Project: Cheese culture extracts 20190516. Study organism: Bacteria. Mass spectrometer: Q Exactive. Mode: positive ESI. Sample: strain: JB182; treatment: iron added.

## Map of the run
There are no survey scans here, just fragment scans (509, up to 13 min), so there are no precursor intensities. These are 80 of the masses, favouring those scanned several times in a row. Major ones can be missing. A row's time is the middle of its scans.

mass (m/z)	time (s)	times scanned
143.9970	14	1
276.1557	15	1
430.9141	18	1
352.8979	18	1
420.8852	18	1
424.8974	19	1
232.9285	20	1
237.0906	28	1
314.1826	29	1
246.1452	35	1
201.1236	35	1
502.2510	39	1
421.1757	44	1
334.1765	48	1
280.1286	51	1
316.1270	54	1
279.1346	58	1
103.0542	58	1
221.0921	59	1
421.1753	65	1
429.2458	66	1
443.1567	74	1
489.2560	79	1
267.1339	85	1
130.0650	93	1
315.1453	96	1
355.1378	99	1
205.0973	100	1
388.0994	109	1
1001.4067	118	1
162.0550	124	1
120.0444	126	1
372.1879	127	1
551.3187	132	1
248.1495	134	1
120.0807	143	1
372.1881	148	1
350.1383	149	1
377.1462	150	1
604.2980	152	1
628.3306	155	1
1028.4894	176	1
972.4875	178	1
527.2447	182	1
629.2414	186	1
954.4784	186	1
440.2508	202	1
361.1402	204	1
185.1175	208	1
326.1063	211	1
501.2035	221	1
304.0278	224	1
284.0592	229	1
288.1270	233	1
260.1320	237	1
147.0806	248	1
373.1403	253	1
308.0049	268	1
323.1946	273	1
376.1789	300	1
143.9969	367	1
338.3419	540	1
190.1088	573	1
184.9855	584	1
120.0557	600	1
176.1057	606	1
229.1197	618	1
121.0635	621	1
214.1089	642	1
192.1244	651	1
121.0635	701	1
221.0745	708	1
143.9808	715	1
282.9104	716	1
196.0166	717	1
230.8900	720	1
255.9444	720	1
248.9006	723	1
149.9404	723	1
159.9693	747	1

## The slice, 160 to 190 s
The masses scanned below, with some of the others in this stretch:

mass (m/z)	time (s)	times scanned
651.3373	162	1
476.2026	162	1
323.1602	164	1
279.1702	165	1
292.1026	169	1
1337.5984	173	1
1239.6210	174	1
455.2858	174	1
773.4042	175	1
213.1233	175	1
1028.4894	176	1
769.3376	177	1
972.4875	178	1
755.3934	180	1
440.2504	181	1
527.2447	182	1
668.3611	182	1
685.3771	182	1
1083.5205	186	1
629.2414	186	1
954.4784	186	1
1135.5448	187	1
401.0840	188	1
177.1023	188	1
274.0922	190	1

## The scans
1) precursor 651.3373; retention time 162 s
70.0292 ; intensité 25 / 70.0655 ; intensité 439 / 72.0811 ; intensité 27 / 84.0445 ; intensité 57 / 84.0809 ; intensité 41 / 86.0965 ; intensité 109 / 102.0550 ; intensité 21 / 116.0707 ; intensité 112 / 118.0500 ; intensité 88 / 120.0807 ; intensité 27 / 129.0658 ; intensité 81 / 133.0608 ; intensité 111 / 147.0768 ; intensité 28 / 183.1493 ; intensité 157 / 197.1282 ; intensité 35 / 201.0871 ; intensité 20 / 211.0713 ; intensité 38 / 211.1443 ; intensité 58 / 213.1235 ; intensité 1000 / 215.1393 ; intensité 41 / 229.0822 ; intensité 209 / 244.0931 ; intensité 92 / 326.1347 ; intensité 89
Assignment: Low-mass fragments fit 129.0658 C5H9N2O2+, 118.0500 C4H8NO3+, 116.0707 C5H10NO2+, 86.0965 C5H12N+, 84.0445 C4H6NO+, 70.0655 C4H8N+.

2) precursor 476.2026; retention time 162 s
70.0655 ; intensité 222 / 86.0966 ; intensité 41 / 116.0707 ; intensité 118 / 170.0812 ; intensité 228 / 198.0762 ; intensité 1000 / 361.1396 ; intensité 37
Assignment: Tentative composition C23H30N3O8+. Confidence 0.63.
Structure candidates for C23H29N3O8 [M+H]+, most likely first:
  CC(C)C1OC(=O)C(Cc2ccc(O)cc2)NC(=O)C2CCCN2C(=O)C(CC(=O)O)NC1=O (in silico) 0.12
  something else 0.88
Annotated peaks:
  70.0655 = C4H8N+
  86.0966 = C5H12N+
  116.0707 = C5H10NO2+
  170.0812 = C8H12NO3+
  198.0762 = C9H12NO4+

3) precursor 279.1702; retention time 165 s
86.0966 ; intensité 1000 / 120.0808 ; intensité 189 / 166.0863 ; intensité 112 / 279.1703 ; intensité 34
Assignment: [M+H]+ of C15H22N2O3; a weak lead is H-Leu-Phe-OH, CC(C)CC(N)C(=O)NC(Cc1ccccc1)C(=O)O or something close to it. Confidence 0.53. Class: Carboxylic acids and derivatives.
Annotated peaks:
  86.0966 = C5H12N+
  120.0808 = C8H10N+
  166.0863 = C9H12NO2+
  279.1703 = precursor

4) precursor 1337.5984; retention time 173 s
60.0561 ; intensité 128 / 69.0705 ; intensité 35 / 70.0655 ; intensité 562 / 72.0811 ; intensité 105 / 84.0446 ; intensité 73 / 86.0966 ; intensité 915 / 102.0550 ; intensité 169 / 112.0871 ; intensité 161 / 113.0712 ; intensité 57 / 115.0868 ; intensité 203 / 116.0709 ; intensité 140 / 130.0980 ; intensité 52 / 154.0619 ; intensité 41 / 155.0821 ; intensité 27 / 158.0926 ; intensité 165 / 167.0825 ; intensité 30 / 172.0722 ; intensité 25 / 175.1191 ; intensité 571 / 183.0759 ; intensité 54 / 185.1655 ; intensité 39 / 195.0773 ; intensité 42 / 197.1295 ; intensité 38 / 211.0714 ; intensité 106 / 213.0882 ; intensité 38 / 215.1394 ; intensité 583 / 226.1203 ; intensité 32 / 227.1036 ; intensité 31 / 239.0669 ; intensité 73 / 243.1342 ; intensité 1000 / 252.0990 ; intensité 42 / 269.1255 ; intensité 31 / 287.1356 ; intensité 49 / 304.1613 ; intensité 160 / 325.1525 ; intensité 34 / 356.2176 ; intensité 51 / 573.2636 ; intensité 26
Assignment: Low-mass fragments fit 158.0926 C6H12N3O2+, 130.0980 C5H12N3O+, 116.0709 C5H10NO2+, 115.0868 C5H11N2O+, 113.0712 C5H9N2O+, 112.0871 C5H10N3+, 102.0550 C4H8NO2+, 86.0966 C5H12N+, 84.0446 C4H6NO+, 72.0811 C4H10N+, 70.0655 C4H8N+.

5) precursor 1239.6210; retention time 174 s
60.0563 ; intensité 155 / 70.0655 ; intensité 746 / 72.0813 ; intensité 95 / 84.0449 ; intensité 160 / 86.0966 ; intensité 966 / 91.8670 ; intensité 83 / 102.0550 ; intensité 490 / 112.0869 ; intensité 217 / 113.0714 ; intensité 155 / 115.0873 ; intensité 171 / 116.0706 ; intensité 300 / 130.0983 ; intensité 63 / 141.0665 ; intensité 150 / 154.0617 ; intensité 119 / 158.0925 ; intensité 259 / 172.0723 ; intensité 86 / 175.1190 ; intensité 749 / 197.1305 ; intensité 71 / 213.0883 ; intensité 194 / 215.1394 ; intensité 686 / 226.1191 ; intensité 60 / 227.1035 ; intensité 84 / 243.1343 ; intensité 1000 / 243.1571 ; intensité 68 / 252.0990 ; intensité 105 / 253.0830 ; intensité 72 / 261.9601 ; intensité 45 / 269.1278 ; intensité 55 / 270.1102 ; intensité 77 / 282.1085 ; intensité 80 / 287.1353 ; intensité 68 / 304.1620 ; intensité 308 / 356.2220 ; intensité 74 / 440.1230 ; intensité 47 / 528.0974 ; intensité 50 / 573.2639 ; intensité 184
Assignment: Low-mass fragments fit 158.0925 C6H12N3O2+, 141.0665 C6H9N2O2+, 116.0706 C5H10NO2+, 115.0873 C5H11N2O+, 113.0714 C5H9N2O+, 112.0869 C5H10N3+, 102.0550 C4H8NO2+, 86.0966 C5H12N+, 84.0449 C4H6NO+, 72.0813 C4H10N+, 70.0655 C4H8N+.

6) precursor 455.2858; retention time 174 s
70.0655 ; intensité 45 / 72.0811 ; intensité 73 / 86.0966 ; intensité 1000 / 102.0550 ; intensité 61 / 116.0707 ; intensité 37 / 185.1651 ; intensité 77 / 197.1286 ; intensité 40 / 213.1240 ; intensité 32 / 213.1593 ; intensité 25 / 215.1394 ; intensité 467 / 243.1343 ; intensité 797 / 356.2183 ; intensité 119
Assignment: Ion C22H39N4O6+, likely [M+H]+ of C22H38N4O6; structure open. Confidence 0.81. Class: Carboxylic acids and derivatives.
Structure candidates for C22H38N4O6 [M+H]+, most likely first:
  CCC(C)C1NC(=O)C(CCC(=O)O)NC(=O)C(C(C)CC)NC(=O)C(C(C)C)NC1=O (in silico) 0.05
  CCC(C)C1NC(=O)C(CCC(=O)O)NC(=O)C(C(C)C)NC(=O)C(C(C)CC)NC1=O (in silico) 0.03
  CCC(C)C1NC(=O)C(CCC(=O)O)NC(=O)C(CC(C)C)NC(=O)C(C(C)C)NC1=O (in silico) 0.03
  something else 0.89
Annotated peaks:
  70.0655 = C4H8N+
  72.0811 = C4H10N+
  86.0966 = C5H12N+
  102.0550 = C4H8NO2+
  185.1651 = C10H21N2O+
  197.1286 = C10H17N2O2+
  215.1394 = C10H19N2O3+
  243.1343 = C11H19N2O4+
  356.2183 = C17H30N3O5+ (loss of C5H9NO)

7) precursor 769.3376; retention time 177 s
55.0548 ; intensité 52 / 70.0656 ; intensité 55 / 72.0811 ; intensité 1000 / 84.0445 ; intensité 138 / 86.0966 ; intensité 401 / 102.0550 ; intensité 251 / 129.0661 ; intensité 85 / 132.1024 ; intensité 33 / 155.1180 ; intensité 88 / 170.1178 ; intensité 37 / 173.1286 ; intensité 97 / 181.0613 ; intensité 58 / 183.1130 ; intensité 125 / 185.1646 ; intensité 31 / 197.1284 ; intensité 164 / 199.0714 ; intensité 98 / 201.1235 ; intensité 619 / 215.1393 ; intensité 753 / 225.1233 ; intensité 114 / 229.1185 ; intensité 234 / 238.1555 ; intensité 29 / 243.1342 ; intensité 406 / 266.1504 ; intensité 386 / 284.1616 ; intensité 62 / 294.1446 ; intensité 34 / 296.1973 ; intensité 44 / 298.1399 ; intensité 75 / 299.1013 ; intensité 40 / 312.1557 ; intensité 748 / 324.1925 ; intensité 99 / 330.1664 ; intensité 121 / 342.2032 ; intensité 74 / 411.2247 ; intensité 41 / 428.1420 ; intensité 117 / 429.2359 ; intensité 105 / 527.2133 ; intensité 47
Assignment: Low-mass fragments fit 173.1286 C8H17N2O2+, 155.1180 C8H15N2O+, 129.0661 C5H9N2O2+, 102.0550 C4H8NO2+, 86.0966 C5H12N+, 84.0445 C4H6NO+, 72.0811 C4H10N+, 70.0656 C4H8N+, 55.0548 C4H7+.

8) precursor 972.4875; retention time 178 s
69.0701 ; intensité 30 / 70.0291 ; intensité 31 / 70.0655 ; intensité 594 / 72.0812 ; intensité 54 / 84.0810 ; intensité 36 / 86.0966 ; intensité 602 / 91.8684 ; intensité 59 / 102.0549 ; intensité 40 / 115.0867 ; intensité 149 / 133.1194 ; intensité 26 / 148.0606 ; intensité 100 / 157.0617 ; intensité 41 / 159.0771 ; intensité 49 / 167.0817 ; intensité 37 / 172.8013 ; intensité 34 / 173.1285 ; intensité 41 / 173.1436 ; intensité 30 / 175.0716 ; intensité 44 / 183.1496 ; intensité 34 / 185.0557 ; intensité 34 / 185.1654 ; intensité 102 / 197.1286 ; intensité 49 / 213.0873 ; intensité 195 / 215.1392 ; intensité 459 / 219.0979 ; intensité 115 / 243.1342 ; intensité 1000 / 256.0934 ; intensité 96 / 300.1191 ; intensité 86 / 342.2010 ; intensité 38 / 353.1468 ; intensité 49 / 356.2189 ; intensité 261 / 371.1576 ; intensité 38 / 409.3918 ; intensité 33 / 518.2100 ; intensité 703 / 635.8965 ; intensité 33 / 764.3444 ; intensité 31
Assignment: Low-mass fragments fit 148.0606 C5H10NO4+, 115.0867 C5H11N2O+, 86.0966 C5H12N+, 72.0812 C4H10N+, 70.0655 C4H8N+.

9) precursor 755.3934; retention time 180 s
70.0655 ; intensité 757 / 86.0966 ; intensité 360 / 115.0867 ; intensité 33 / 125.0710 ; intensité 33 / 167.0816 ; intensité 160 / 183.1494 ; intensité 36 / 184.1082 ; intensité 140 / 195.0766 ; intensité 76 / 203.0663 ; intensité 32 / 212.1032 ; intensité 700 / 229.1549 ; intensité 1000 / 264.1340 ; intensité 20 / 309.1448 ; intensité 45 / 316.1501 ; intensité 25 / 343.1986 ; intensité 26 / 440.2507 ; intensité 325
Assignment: Ion C33H55N8O12+, likely [M+H]+ of C33H54N8O12; structure open. Confidence 0.88.
Annotated peaks:
  70.0655 = C4H8N+
  86.0966 = C5H12N+
  167.0816 = C8H11N2O2+
  184.1082 = C8H14N3O2+
  195.0766 = C9H11N2O3+
  212.1032 = C9H14N3O3+
  229.1549 = C11H21N2O3+
  309.1448 = C15H21N2O5+

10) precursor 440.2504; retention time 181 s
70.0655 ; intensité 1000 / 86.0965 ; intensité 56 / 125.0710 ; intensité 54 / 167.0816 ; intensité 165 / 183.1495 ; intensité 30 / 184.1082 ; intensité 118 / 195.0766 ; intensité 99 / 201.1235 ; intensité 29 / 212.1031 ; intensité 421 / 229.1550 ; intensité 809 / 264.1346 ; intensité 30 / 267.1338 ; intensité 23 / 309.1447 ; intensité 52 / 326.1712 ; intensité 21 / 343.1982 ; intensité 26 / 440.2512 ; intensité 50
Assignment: Low-mass fragments fit 167.0816 C8H11N2O2+, 125.0710 C6H9N2O+, 86.0965 C5H12N+, 70.0655 C4H8N+. Tentative formulas, best first: C20H34N5O6+ 0.39.

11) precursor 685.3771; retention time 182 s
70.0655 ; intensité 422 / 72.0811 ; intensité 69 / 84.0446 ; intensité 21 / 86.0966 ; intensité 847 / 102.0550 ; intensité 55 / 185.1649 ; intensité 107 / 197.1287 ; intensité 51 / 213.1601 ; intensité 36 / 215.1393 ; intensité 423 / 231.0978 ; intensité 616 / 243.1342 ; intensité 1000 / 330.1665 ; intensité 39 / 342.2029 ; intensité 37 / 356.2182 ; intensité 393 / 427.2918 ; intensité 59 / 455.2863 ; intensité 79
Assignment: Ion C31H53N6O11+, likely [M+H]+ of C31H52N6O11; structure open. Confidence 0.86. Class: Carboxylic acids and derivatives.
Annotated peaks:
  70.0655 = C4H8N+
  72.0811 = C4H10N+
  86.0966 = C5H12N+
  102.0550 = C4H8NO2+
  185.1649 = C10H21N2O+
  197.1287 = C10H17N2O2+
  215.1393 = C10H19N2O3+
  231.0978 = C9H15N2O5+
  243.1342 = C11H19N2O4+
  356.2182 = C17H30N3O5+

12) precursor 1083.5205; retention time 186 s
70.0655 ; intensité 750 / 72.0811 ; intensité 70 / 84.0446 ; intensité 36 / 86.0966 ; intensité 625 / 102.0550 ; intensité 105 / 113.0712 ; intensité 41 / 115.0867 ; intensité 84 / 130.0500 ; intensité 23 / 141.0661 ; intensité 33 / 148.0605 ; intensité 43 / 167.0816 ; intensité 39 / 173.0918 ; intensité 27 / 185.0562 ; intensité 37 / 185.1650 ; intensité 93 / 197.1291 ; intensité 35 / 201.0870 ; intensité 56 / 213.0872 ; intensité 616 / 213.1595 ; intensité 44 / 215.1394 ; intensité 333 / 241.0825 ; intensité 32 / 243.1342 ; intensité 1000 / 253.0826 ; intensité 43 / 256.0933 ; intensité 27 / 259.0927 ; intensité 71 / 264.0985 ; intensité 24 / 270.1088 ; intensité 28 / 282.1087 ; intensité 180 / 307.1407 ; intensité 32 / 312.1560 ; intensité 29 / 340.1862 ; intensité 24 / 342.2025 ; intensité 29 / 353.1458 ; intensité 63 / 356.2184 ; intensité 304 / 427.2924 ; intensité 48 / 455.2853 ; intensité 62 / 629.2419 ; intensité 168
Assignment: Low-mass fragments fit 115.0867 C5H11N2O+, 102.0550 C4H8NO2+, 86.0966 C5H12N+, 72.0811 C4H10N+, 70.0655 C4H8N+.

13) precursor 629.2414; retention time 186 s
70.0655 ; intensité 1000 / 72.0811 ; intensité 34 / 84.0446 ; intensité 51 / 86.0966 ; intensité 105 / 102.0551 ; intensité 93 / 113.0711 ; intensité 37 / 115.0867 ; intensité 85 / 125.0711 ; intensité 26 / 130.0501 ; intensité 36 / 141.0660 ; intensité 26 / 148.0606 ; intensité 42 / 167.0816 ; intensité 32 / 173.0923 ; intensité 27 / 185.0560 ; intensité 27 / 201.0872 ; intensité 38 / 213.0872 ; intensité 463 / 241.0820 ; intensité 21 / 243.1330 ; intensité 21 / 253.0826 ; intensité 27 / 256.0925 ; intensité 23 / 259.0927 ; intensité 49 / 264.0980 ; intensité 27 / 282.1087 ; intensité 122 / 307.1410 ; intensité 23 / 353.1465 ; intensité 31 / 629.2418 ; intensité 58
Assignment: Low-mass fragments fit 115.0867 C5H11N2O+, 102.0551 C4H8NO2+, 86.0966 C5H12N+, 84.0446 C4H6NO+, 70.0655 C4H8N+.

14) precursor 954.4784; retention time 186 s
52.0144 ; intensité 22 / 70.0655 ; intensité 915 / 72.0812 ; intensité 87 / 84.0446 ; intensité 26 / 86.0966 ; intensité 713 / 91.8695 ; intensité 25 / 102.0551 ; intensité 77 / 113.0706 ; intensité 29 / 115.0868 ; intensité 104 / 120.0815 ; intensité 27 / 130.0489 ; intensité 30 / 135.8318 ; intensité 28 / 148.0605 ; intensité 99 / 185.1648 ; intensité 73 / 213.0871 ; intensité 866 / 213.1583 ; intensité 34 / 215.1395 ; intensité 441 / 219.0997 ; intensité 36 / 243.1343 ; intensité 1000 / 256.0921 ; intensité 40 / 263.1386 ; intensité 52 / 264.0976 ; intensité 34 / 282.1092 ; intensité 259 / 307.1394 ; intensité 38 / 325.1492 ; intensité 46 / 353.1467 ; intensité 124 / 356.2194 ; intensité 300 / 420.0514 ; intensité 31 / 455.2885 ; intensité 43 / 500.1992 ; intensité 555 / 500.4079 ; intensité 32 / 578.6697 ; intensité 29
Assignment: Low-mass fragments fit 148.0605 C5H10NO4+, 115.0868 C5H11N2O+, 102.0551 C4H8NO2+, 86.0966 C5H12N+, 72.0812 C4H10N+, 70.0655 C4H8N+.

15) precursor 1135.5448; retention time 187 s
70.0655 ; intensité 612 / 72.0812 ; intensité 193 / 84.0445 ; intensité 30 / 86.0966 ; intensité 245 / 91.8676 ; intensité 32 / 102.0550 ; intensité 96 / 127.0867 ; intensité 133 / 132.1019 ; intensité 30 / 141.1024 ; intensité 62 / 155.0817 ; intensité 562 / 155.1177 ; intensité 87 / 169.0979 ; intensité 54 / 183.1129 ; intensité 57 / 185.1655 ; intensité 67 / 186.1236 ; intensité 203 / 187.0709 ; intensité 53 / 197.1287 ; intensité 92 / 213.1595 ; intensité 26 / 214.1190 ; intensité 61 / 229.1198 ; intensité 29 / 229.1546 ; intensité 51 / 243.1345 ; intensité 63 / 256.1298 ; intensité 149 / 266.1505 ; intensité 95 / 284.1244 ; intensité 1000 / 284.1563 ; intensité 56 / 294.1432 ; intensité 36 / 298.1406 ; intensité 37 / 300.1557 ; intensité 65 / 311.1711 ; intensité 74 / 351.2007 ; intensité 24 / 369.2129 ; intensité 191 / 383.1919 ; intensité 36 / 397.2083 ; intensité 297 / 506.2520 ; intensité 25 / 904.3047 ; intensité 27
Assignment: Low-mass fragments fit 169.0979 C8H13N2O2+, 155.1177 C8H15N2O+, 155.0817 C7H11N2O2+, 141.1024 C7H13N2O+, 127.0867 C6H11N2O+, 102.0550 C4H8NO2+, 86.0966 C5H12N+, 72.0812 C4H10N+, 70.0655 C4H8N+.

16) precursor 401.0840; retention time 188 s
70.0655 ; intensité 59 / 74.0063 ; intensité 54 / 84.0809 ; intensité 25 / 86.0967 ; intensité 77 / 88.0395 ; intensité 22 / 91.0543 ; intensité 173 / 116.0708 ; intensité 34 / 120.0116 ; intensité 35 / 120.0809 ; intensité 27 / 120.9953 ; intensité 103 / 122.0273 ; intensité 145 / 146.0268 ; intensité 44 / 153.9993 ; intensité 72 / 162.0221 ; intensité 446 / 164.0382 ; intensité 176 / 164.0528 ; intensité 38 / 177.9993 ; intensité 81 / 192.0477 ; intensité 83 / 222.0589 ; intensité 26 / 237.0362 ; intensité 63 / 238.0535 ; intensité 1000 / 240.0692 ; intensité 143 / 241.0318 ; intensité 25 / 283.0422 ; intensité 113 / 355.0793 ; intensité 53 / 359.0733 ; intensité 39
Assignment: [M+H]+ of C16H20N2O6S2, probably CC(=O)NC(CSSCC(NC(=O)Cc1ccccc1)C(=O)O)C(=O)O. Confidence 0.77. Class: Carboxylic acids and derivatives.
Structure candidates for C16H20N2O6S2 [M+H]+, most likely first:
  CC(=O)NC(CSSCC(NC(=O)Cc1ccccc1)C(=O)O)C(=O)O 0.77
  something else 0.23
Annotated peaks:
  70.0655 = C4H8N+
  74.0063 = C2H4NS+
  86.0967 = C5H12N+
  91.0543 = C7H7+ benzyl/tropylium
  120.9953 = C3H5O3S+
  122.0273 = C3H8NO2S+
  146.0268 = C5H8NO2S+
  153.9993 = C3H8NO2S2+
  162.0221 = C5H8NO3S+ (piece *SCC(NC(C)=O)C(=O)O)
  164.0382 = C5H10NO3S+ (piece *SCC(NC(C)=O)C(=O)O)
  177.9993 = C5H8NO2S2+
  192.0477 = C10H10NOS+
  238.0535 = C11H12NO3S+ (piece *SCC(NC(=O)Cc1ccccc1)C(=O)O)
  240.0692 = C11H14NO3S+ (piece *SCC(NC(=O)Cc1ccccc1)C(=O)O)
  283.0422 = C8H15N2O5S2+ (piece *NC(CSSCC(NC(C)=O)C(=O)O)C(=O)O)
  355.0793 = C15H19N2O4S2+ (loss of CH2O2)

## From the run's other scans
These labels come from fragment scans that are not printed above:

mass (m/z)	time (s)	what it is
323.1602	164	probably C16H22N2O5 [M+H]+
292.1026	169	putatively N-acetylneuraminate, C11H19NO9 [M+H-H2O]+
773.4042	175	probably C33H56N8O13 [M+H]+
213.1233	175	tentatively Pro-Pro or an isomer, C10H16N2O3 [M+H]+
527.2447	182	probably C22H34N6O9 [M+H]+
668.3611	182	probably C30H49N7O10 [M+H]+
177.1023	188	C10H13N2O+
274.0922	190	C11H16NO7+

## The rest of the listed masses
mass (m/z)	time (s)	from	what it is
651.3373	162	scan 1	unlabelled
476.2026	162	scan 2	tentatively C23H30N3O8+
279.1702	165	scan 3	tentatively H-Leu-Phe-OH or an isomer, C15H22N2O3 [M+H]+
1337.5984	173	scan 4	unlabelled
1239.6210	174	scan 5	unlabelled
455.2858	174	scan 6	probably C22H38N4O6 [M+H]+
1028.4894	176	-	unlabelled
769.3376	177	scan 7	unlabelled
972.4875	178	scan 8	unlabelled
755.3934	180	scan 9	probably C33H54N8O12 [M+H]+
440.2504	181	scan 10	unlabelled
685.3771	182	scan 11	probably C31H52N6O11 [M+H]+
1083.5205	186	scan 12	unlabelled
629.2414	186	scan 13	unlabelled
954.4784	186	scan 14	unlabelled
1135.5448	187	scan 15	unlabelled
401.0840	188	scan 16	likely CC(=O)NC(CSSCC(NC(=O)Cc1ccccc1)C(=O)O)C(=O)O, C16H20N2O6S2 [M+H]+